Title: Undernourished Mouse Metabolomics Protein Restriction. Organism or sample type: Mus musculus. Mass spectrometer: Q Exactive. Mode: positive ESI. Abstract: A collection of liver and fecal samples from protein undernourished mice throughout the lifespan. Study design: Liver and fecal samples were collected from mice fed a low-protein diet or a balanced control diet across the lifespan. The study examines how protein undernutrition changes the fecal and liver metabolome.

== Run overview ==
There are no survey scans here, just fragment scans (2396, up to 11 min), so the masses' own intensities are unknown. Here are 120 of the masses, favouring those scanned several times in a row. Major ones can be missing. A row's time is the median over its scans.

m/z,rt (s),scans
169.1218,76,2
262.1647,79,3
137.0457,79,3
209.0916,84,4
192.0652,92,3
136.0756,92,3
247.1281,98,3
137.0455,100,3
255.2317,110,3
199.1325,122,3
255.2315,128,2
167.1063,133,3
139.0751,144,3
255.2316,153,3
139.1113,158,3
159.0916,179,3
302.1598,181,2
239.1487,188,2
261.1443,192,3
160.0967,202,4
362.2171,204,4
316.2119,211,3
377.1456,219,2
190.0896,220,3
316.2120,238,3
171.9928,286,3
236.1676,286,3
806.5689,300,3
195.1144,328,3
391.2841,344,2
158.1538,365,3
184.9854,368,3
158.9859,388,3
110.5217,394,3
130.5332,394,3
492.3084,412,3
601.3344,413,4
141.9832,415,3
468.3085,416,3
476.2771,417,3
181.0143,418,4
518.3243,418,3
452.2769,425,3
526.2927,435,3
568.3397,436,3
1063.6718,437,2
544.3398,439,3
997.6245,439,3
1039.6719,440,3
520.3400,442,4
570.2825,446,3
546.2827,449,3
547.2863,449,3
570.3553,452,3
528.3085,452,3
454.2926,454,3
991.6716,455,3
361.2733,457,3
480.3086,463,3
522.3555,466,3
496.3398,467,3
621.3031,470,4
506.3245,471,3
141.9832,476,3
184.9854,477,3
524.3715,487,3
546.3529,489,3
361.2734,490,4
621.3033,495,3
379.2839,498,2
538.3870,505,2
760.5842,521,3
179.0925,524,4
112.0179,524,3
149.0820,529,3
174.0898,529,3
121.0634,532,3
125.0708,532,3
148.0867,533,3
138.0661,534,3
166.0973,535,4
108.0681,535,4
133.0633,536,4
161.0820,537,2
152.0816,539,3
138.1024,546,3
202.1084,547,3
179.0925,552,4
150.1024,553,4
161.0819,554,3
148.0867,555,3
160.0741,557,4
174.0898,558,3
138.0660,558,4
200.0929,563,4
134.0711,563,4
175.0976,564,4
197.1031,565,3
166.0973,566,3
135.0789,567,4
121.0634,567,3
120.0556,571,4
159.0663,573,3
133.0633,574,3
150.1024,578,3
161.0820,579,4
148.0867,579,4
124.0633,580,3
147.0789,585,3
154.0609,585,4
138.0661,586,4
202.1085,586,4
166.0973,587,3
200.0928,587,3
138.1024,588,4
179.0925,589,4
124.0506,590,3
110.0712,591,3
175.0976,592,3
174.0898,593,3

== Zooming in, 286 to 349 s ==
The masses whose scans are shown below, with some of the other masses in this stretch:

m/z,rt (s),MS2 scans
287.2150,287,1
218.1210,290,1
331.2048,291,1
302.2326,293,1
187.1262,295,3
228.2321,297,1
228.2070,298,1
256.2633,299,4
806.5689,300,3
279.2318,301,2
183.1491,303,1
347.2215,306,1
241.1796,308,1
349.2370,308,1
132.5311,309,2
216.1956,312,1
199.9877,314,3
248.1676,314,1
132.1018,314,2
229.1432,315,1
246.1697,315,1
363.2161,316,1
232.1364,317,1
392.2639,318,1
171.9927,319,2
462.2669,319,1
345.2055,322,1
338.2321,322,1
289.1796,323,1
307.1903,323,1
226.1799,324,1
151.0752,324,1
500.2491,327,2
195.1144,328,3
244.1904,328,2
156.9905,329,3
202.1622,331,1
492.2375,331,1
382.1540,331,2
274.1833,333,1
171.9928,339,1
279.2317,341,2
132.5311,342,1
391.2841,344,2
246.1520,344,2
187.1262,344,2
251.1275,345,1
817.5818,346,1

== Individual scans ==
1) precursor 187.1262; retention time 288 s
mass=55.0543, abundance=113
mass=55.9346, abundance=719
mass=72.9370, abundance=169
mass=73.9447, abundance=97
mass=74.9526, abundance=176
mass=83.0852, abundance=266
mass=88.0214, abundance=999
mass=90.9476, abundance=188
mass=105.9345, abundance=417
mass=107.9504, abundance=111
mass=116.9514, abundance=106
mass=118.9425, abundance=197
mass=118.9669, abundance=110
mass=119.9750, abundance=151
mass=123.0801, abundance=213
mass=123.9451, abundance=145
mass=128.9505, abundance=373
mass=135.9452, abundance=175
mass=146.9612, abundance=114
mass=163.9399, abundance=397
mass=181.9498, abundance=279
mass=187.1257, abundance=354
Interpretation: Ion formula C9H19N2S+; adduct and structure open. This scan alone may not settle the call. Much of the strong signal is not assigned to this ion.

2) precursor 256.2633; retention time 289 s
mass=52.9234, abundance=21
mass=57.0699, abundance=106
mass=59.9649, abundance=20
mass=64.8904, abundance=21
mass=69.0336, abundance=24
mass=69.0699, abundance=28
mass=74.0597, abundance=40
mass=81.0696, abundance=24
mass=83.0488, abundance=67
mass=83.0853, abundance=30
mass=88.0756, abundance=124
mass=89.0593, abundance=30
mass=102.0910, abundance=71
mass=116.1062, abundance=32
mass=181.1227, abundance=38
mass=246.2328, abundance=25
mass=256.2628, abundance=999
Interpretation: [M+H]+ of C16H33NO; a weak lead is Palmitamide, CCCCCCCCCCCCCCCC(N)=O or something close to it.
Candidates for C16H33NO [M+H]+, with the chance of each:
  34% Palmitamide, CCCCCCCCCCCCCCCC(N)=O
  66% none of these
Peaks:
  57.0699 C4H9+
  69.0336 C4H5O+
  69.0699 C5H9+
  74.0597 C3H8NO+
  81.0696 C6H9+
  83.0488 C5H7O+
  83.0853 C6H11+
  88.0756 C4H10NO+
  102.0910 C5H12NO+
  116.1062 C6H14NO+
  256.2628 C16H34NO+ (precursor)

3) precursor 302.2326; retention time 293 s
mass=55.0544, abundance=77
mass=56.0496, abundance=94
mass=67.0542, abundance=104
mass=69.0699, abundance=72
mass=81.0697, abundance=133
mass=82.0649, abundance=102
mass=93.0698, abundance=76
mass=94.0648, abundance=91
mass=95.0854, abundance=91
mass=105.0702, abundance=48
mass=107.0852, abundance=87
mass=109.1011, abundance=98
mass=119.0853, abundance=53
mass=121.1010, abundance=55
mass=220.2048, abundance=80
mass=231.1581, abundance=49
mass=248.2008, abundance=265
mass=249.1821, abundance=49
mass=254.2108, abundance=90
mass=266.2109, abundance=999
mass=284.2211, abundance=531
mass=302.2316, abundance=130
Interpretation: Ion formula C16H32NO4+; adduct and structure open.
Candidates for C16H31NO4 [M+H]+, with the chance of each:
  11% O=C(O)CCCCCCCCCC1CCC(O)C(CO)N1 (in silico)
  89% none of these
Peaks:
  55.0544 C4H7+
  56.0496 C3H6N+
  67.0542 C5H7+
  69.0699 C5H9+
  81.0697 C6H9+
  82.0649 C5H8N+
  93.0698 C7H9+
  94.0648 C6H8N+
  95.0854 C7H11+
  105.0702 C8H9+
  107.0852 C8H11+
  109.1011 C8H13+
  119.0853 C9H11+
  121.1010 C9H13+
  220.2048 C15H26N+
  231.1581 C12H23O4+
  248.2008 C16H26NO+
  254.2108 C15H28NO2+
  266.2109 C16H28NO2+
  284.2211 C16H30NO3+
  302.2316 C16H32NO4+ (precursor)

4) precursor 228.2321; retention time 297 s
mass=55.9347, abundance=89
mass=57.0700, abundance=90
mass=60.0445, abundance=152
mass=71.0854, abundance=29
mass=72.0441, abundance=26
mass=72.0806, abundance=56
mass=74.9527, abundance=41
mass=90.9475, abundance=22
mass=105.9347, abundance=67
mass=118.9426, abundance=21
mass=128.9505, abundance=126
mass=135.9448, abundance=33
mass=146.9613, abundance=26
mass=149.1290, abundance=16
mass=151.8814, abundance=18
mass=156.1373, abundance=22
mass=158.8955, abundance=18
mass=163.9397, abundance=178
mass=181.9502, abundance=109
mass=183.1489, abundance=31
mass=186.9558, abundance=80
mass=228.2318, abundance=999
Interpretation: Ion formula C14H30NO+; adduct and structure open.

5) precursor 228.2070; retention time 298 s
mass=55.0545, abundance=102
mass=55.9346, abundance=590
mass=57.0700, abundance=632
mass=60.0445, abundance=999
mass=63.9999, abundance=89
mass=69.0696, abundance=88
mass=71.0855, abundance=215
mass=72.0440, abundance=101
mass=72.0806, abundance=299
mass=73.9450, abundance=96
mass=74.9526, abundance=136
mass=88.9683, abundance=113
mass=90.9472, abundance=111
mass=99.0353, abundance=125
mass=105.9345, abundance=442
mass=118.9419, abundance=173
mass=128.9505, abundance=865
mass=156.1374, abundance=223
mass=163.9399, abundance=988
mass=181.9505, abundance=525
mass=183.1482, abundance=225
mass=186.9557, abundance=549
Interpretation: Ion formula C12H26N3O+; adduct and structure open. This scan alone may not settle the call.

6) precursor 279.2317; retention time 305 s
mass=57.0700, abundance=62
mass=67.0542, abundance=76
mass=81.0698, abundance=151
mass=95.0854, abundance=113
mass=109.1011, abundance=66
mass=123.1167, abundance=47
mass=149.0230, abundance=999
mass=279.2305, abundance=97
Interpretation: Ion formula C18H31O2+; adduct and structure open. Much of the strong signal is not assigned to this ion.

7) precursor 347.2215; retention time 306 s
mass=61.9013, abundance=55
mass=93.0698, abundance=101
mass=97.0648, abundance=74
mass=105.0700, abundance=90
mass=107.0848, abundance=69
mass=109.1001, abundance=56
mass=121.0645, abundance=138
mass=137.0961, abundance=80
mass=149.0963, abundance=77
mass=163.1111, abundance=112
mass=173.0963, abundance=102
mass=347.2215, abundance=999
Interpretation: Tentatively Corticosterone, CC12CCC(=O)C=C1CCC1C2C(O)CC2(C)C(C(=O)CO)CCC12 (C21H30O4, [M+H]+). Class: Steroids and steroid derivatives.
Candidates for C21H30O4 [M+H]+, with the chance of each:
  68% Corticosterone, CC12CCC(=O)C=C1CCC1C2C(O)CC2(C)C(C(=O)CO)CCC12
  12% 21-Deoxycortisol, CC(=O)C1(O)CCC2C3CCC4=CC(=O)CCC4(C)C3C(O)CC21C
  4% 2beta,21-Dihydroxypregn-4-ene-3,20-dione, CC12CC(O)C(=O)C=C1CCC1C2CCC2(C)C(C(=O)CO)CCC12
  16% none of these
Peaks:
  93.0698 C7H9+
  97.0648 C6H9O+
  105.0700 C8H9+
  107.0848 C8H11+
  109.1001 C8H13+
  121.0645 C8H9O+
  137.0961 C9H13O+
  149.0963 C10H13O+
  163.1111 C11H15O+
  173.0963 C12H13O+
  347.2215 C21H31O4+ (precursor)

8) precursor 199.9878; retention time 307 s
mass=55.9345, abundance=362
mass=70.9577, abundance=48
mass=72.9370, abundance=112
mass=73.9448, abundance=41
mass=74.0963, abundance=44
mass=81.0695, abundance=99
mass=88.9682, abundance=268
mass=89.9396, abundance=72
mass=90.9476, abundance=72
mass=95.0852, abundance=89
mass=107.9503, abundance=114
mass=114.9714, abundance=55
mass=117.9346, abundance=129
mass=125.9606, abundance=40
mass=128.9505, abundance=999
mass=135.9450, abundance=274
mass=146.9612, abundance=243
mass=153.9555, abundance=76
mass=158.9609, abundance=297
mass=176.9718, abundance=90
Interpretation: Likely inorganic or metal-containing ion.

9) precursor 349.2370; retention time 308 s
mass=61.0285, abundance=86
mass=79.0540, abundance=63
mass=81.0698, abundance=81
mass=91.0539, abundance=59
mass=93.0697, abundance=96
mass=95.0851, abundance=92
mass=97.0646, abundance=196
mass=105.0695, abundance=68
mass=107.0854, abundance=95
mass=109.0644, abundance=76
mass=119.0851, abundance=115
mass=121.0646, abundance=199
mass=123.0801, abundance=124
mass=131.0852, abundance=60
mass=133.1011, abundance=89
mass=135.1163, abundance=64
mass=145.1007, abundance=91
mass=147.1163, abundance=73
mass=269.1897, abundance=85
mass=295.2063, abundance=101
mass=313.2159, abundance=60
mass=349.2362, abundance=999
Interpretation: Tentatively 20beta-dihydrocorticosterone, CC12CCC(=O)C=C1CCC1C2C(O)CC2(C)C(C(O)CO)CCC12 (C21H32O4, [M+H]+). Class: Steroids and steroid derivatives.
Candidates for C21H32O4 [M+H]+, with the chance of each:
  52% 20beta-dihydrocorticosterone, CC12CCC(=O)C=C1CCC1C2C(O)CC2(C)C(C(O)CO)CCC12
  5% CC12CCC3C(CCC4=CC(=O)CC(O)C43C)C1CCC2C(O)CO
  43% none of these
Peaks:
  61.0285 C2H5O2+
  79.0540 C6H7+
  81.0698 C6H9+
  91.0539 C7H7+
  93.0697 C7H9+
  95.0851 C7H11+
  97.0646 C6H9O+
  105.0695 C8H9+
  107.0854 C8H11+
  109.0644 C7H9O+
  119.0851 C9H11+
  121.0646 C8H9O+
  123.0801 C8H11O+
  131.0852 C10H11+
  133.1011 C10H13+
  135.1163 C10H15+
  145.1007 C11H13+
  147.1163 C11H15+
  269.1897 C19H25O+
  313.2159 C21H29O2+
  349.2362 C21H33O4+ (precursor)

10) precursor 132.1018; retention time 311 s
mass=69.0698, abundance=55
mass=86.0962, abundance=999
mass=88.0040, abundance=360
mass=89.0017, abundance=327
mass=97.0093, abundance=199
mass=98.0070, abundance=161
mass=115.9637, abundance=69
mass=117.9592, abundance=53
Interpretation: C6H14NO2+; most likely C6H13NO2 as [M+H]+. No structure assigned. Much of the strong signal is not assigned to this ion.

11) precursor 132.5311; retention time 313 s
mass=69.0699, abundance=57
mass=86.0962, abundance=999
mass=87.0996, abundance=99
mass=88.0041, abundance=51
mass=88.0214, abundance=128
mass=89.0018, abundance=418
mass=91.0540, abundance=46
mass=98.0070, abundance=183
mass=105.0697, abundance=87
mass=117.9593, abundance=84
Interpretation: No confident match or formula.

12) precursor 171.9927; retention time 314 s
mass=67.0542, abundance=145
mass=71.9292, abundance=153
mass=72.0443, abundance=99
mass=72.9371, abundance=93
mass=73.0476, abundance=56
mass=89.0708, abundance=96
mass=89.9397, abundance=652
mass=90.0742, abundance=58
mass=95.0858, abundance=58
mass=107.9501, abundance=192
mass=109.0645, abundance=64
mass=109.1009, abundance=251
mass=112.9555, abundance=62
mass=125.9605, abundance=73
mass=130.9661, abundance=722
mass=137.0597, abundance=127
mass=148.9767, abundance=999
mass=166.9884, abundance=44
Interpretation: Likely iron adduct ion: FeC4H8N2O2+.

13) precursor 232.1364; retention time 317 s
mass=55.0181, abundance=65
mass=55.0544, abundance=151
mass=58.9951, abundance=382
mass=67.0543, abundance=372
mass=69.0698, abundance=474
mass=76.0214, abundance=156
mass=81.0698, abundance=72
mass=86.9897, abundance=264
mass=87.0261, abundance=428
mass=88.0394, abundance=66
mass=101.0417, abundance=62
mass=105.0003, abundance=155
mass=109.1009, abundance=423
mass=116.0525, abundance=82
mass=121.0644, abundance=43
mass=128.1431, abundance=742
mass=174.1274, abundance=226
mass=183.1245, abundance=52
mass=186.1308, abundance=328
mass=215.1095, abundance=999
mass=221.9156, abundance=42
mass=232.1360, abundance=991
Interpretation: Likely 2-heptyl-1,3-thiazolidine-4-carboxylic acid, CCCCCCCC1NC(C(=O)O)CS1 (C11H21NO2S, [M+H]+). Class: Carboxylic acids and derivatives.
Candidates for C11H21NO2S [M+H]+, with the chance of each:
  70% 2-heptyl-1,3-thiazolidine-4-carboxylic acid, CCCCCCCC1NC(C(=O)O)CS1
  3% 2-heptan-3-yl-1,3-thiazolidine-4-carboxylic acid, CCCCC(CC)C1NC(C(=O)O)CS1
  27% none of these
Peaks:
  55.0181 C3H3O+
  55.0544 C4H7+
  58.9951 C2H3S+
  67.0543 C5H7+
  69.0698 C5H9+
  76.0214 C2H6NS+
  81.0698 C6H9+
  86.9897 C3H3OS+
  87.0261 C4H7S+
  88.0394 C3H6NO2+
  101.0417 C5H9S+
  105.0003 C3H5O2S+
  109.1009 C8H13+
  116.0525 C5H10NS+
  121.0644 C8H9O+
  128.1431 C8H18N+
  186.1308 C10H20NS+
  215.1095 C11H19O2S+
  232.1360 C11H22NO2S+ (precursor)

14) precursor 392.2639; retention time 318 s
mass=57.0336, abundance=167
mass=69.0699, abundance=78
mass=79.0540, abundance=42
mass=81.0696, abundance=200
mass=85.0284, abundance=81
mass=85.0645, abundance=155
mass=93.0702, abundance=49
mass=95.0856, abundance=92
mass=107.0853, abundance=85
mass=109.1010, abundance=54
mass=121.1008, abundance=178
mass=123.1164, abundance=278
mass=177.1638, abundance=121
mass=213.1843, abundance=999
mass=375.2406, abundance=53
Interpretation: C19H38NO7+; most likely C19H34O7 as [M+NH4]+. No structure assigned.
Peaks:
  57.0336 C3H5O+
  69.0699 C5H9+
  79.0540 C6H7+
  81.0696 C6H9+
  85.0284 C4H5O2+
  85.0645 C5H9O+
  93.0702 C7H9+
  95.0856 C7H11+
  107.0853 C8H11+
  109.1010 C8H13+
  121.1008 C9H13+
  123.1164 C9H15+
  177.1638 C13H21+
  213.1843 C13H25O2+

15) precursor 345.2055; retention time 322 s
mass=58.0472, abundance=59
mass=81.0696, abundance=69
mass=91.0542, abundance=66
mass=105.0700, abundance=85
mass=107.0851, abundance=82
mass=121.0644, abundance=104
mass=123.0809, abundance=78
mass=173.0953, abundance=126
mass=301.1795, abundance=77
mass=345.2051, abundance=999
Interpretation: C21H29O4+; most likely C21H28O4 as [M+H]+. No structure assigned. Class: Steroids and steroid derivatives.
Candidates, with the chance of each:
  49% 21-hydroxypregn-4-ene-3,11,20-trione, CC12CCC(=O)C=C1CCC1C2C(=O)CC2(C)C(C(=O)CO)CCC12 as [M+H]+
  8% CC(=O)C1CCC2C3CCC4=CC(=O)CC(O)C4(C)C3C(=O)CC12C as [M+H]+
  7% 21-Deoxycortisone, CC(=O)C1(O)CCC2C3CCC4=CC(=O)CCC4(C)C3C(=O)CC21C as [M+H]+
  4% Hydrocortisone, CC12CCC(=O)C=C1CCC1C2C(O)CC2(C)C1CCC2(O)C(=O)CO as [M+H-H2O]+
  3% CC(=O)C1(O)CCC2C3C(=O)C=C4CC(=O)CCC4(C)C3CCC21C as [M+H]+
  29% none of these
Peaks:
  81.0696 C6H9+
  91.0542 C7H7+
  105.0700 C8H9+
  107.0851 C8H11+
  121.0644 C8H9O+
  123.0809 C8H11O+
  173.0953 C12H13O+
  301.1795 C19H25O3+
  345.2051 C21H29O4+ (precursor)

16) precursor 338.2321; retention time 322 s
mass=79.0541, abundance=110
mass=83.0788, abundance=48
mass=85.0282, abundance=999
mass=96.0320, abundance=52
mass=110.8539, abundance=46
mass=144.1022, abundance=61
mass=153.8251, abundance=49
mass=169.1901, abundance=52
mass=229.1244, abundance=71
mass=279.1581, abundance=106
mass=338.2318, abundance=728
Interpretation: acylcarnitine; CAR 12:3; C19H31NO4; [M+H]+.
Peaks:
  79.0541 C6H7+
  85.0282 C4H5O2+
  144.1022 C7H14NO2+
  279.1581 C16H23O4+
  338.2318 C19H32NO4+ (precursor)

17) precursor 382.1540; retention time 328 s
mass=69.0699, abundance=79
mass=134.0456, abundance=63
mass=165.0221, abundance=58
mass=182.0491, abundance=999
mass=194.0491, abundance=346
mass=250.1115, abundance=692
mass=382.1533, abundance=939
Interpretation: Likely CSc1nc(NCC=C(C)C)c2ncn(C3OC(CO)C(O)C3O)c2n1 (C16H23N5O4S, [M+H]+). Class: Purine nucleosides.
Candidates for C16H23N5O4S [M+H]+, with the chance of each:
  78% CSc1nc(NCC=C(C)C)c2ncn(C3OC(CO)C(O)C3O)c2n1
  22% none of these
Peaks:
  69.0699 C5H9+ (piece *CC=C(C)C)
  134.0456 C5H4N5+
  182.0491 C6H8N5S+
  194.0491 C7H8N5S+
  250.1115 C11H16N5S+ (piece *n1cnc2c(NCC=C(C)C)nc(SC)nc21)
  382.1533 C16H24N5O4S+ (precursor)

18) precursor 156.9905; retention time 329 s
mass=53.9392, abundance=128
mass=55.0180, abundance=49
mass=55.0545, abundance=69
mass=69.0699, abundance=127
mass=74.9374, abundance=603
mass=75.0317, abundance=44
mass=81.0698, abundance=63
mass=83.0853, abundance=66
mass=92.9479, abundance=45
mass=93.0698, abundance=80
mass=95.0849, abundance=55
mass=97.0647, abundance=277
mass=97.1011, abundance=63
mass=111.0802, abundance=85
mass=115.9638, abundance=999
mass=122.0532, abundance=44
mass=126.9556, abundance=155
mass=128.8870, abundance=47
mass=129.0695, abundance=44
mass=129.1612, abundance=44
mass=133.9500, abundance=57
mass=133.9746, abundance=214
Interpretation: Likely inorganic or metal-containing ion.

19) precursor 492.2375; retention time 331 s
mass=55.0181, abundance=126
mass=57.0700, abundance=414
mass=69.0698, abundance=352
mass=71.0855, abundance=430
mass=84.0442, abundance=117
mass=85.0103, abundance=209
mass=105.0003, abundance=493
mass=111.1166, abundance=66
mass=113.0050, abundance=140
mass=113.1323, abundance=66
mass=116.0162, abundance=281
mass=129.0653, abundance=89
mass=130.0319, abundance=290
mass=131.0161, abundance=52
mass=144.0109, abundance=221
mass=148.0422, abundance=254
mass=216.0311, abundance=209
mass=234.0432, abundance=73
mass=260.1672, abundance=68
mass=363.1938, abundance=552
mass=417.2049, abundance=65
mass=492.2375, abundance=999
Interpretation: C21H38N3O8S+; most likely C21H37N3O8S as [M+H]+. No structure assigned. Class: Carboxylic acids and derivatives.
Candidates for C21H37N3O8S [M+H]+, with the chance of each:
  13% CCCCC(CC)COC(=O)CCSCC(NC(=O)CCC(N)C(=O)O)C(=O)NCC(=O)O (in silico)
  4% CCCCCCCCOC(=O)CCSCC(NC(=O)CCC(N)C(=O)O)C(=O)NCC(=O)O (in silico)
  83% none of these
Peaks:
  55.0181 C3H3O+
  57.0700 C4H9+
  69.0698 C5H9+
  71.0855 C5H11+
  84.0442 C4H6NO+
  85.0103 C4H5S+
  105.0003 C3H5O2S+
  111.1166 C8H15+
  113.0050 C5H5OS+
  113.1323 C8H17+
  116.0162 C4H6NOS+
  129.0653 C5H9N2O2+
  130.0319 C5H8NOS+
  131.0161 C5H7O2S+
  144.0109 C5H6NO2S+
  148.0422 C5H10NO2S+
  234.0432 C8H12NO5S+
  260.1672 C13H26NO2S+
  363.1938 C16H31N2O5S+
  417.2049 C19H33N2O6S+
  492.2375 C21H38N3O8S+ (precursor)

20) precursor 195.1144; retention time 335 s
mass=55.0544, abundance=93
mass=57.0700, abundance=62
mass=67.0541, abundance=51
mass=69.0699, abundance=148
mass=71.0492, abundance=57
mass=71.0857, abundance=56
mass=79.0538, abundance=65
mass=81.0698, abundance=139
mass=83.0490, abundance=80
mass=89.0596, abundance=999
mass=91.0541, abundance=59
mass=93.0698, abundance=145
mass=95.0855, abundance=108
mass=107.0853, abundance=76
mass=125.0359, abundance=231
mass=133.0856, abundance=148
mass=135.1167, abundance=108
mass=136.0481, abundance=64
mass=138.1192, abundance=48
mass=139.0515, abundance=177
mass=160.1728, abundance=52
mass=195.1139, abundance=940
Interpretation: Ion formula C8H20O3P+; adduct and structure open.

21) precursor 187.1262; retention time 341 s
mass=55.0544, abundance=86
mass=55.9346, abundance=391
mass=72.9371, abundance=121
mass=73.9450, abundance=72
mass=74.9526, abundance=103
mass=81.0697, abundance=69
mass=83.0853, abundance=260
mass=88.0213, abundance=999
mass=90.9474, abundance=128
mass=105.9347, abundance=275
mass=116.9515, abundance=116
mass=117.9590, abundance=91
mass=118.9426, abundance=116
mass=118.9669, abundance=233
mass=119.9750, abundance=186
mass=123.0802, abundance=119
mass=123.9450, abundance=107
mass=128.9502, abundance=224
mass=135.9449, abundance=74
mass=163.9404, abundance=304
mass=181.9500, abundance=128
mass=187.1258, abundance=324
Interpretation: Ion formula C9H19N2S+; adduct and structure open. This scan alone may not settle the call. Much of the strong signal is not assigned to this ion.

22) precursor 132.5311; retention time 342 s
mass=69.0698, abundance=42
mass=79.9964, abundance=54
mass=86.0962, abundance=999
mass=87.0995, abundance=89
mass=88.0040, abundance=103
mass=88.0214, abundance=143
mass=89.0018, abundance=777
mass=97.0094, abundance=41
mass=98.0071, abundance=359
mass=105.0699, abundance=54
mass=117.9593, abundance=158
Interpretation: No annotation.

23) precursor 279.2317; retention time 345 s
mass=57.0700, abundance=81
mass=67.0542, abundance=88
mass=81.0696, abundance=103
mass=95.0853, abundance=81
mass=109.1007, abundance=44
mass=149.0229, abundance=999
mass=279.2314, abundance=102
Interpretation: Ion formula C18H31O2+; adduct and structure open. Much of the strong signal is not assigned to this ion.

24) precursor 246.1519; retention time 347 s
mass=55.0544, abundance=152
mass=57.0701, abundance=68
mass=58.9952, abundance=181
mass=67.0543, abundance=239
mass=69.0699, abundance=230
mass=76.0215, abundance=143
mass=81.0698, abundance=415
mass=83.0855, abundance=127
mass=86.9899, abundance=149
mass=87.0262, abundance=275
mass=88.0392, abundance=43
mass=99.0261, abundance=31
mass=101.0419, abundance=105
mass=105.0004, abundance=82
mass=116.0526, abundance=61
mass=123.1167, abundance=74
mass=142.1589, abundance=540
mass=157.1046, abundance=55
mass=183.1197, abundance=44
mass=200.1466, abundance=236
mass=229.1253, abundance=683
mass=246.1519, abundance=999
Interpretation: Likely 2-octyl-1,3-thiazolidine-4-carboxylic acid, CCCCCCCCC1NC(C(=O)O)CS1 (C12H23NO2S, [M+H]+). Class: Carboxylic acids and derivatives.
Candidates for C12H23NO2S [M+H]+, with the chance of each:
  70% 2-octyl-1,3-thiazolidine-4-carboxylic acid, CCCCCCCCC1NC(C(=O)O)CS1
  30% none of these
Peaks:
  55.0544 C4H7+
  57.0701 C4H9+ (piece *CCCC)
  58.9952 C2H3S+
  67.0543 C5H7+
  69.0699 C5H9+
  76.0215 C2H6NS+
  81.0698 C6H9+
  83.0855 C6H11+
  86.9899 C3H3OS+
  87.0262 C4H7S+
  88.0392 C3H6NO2+
  99.0261 C5H7S+
  101.0419 C5H9S+
  105.0004 C3H5O2S+
  116.0526 C5H10NS+
  123.1167 C9H15+
  142.1589 C9H20N+
  157.1046 C9H17S+
  183.1197 C11H19S+
  200.1466 C11H22NS+
  229.1253 C12H21O2S+
  246.1519 C12H24NO2S+ (precursor)

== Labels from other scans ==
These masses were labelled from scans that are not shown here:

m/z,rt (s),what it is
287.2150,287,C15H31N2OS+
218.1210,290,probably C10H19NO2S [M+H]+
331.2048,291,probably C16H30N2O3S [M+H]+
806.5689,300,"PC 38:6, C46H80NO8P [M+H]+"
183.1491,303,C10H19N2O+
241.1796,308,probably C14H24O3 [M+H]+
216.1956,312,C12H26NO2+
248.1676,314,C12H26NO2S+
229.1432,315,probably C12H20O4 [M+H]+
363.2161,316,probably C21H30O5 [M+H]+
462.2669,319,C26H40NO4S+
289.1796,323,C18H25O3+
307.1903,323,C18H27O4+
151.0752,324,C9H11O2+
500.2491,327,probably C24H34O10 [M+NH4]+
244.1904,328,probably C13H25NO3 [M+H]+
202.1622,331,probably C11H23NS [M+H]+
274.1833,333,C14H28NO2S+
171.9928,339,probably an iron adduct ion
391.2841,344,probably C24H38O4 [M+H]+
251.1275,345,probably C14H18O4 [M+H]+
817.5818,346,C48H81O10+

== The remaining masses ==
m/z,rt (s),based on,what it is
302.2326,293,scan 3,C16H32NO4+
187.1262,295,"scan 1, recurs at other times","probably C9H19N2S+ (the spectrum may be mixed) (perhaps background, or a peak's tail)"
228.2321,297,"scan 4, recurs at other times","probably C14H30NO+ (perhaps background, or a peak's tail)"
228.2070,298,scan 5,probably C12H26N3O+
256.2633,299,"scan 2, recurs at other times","tentatively Palmitamide or an isomer, C16H33NO [M+H]+, usually a lab contaminant (perhaps background, or a peak's tail)"
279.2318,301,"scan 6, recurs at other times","probably C18H31O2+ (the spectrum may be mixed) (perhaps background, or a peak's tail)"
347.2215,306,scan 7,"tentatively Corticosterone, C21H30O4 [M+H]+"
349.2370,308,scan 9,"tentatively 20beta-dihydrocorticosterone, C21H32O4 [M+H]+"
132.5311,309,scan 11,no label
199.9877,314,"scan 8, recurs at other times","probably an inorganic or metal-containing ion (perhaps background, or a peak's tail)"
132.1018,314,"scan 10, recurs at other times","probably C6H13NO2 [M+H]+ (the spectrum may be mixed) (perhaps background, or a peak's tail)"
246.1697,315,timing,probably [M+NH4]+ of the molecule that gives 229.1432 (C12H20O4)
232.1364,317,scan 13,"likely 2-heptyl-1,3-thiazolidine-4-carboxylic acid, C11H21NO2S [M+H]+"
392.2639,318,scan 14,probably C19H34O7 [M+NH4]+
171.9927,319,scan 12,probably an iron adduct ion
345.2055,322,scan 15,probably C21H28O4 [M+H]+
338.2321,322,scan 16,"CAR 12:3, C19H31NO4 [M+H]+"
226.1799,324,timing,probably [M+H-H2O]+ of the molecule that gives 244.1904 (C13H25NO3)
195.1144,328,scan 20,probably C8H20O3P+
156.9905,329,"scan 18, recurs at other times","probably an inorganic or metal-containing ion (perhaps background, or a peak's tail)"
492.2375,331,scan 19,probably C21H37N3O8S [M+H]+
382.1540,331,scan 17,"likely CSc1nc(NCC=C(C)C)c2ncn(C3OC(CO)C(O)C3O)c2n1, C16H23N5O4S [M+H]+"
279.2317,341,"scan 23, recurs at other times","probably C18H31O2+ (the spectrum may be mixed) (perhaps background, or a peak's tail)"
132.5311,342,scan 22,no label
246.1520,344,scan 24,"likely 2-octyl-1,3-thiazolidine-4-carboxylic acid, C12H23NO2S [M+H]+"
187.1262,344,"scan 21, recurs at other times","probably C9H19N2S+ (the spectrum may be mixed) (perhaps background, or a peak's tail)"

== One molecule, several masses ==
- At 315 s, 2 masses probably come from one molecule, C12H20O4: 229.1432 [M+H]+ and 246.1697 [M+NH4]+.
- At 328 s, 2 masses probably come from one molecule, C13H25NO3: 244.1904 [M+H]+ and 226.1799 [M+H-H2O]+.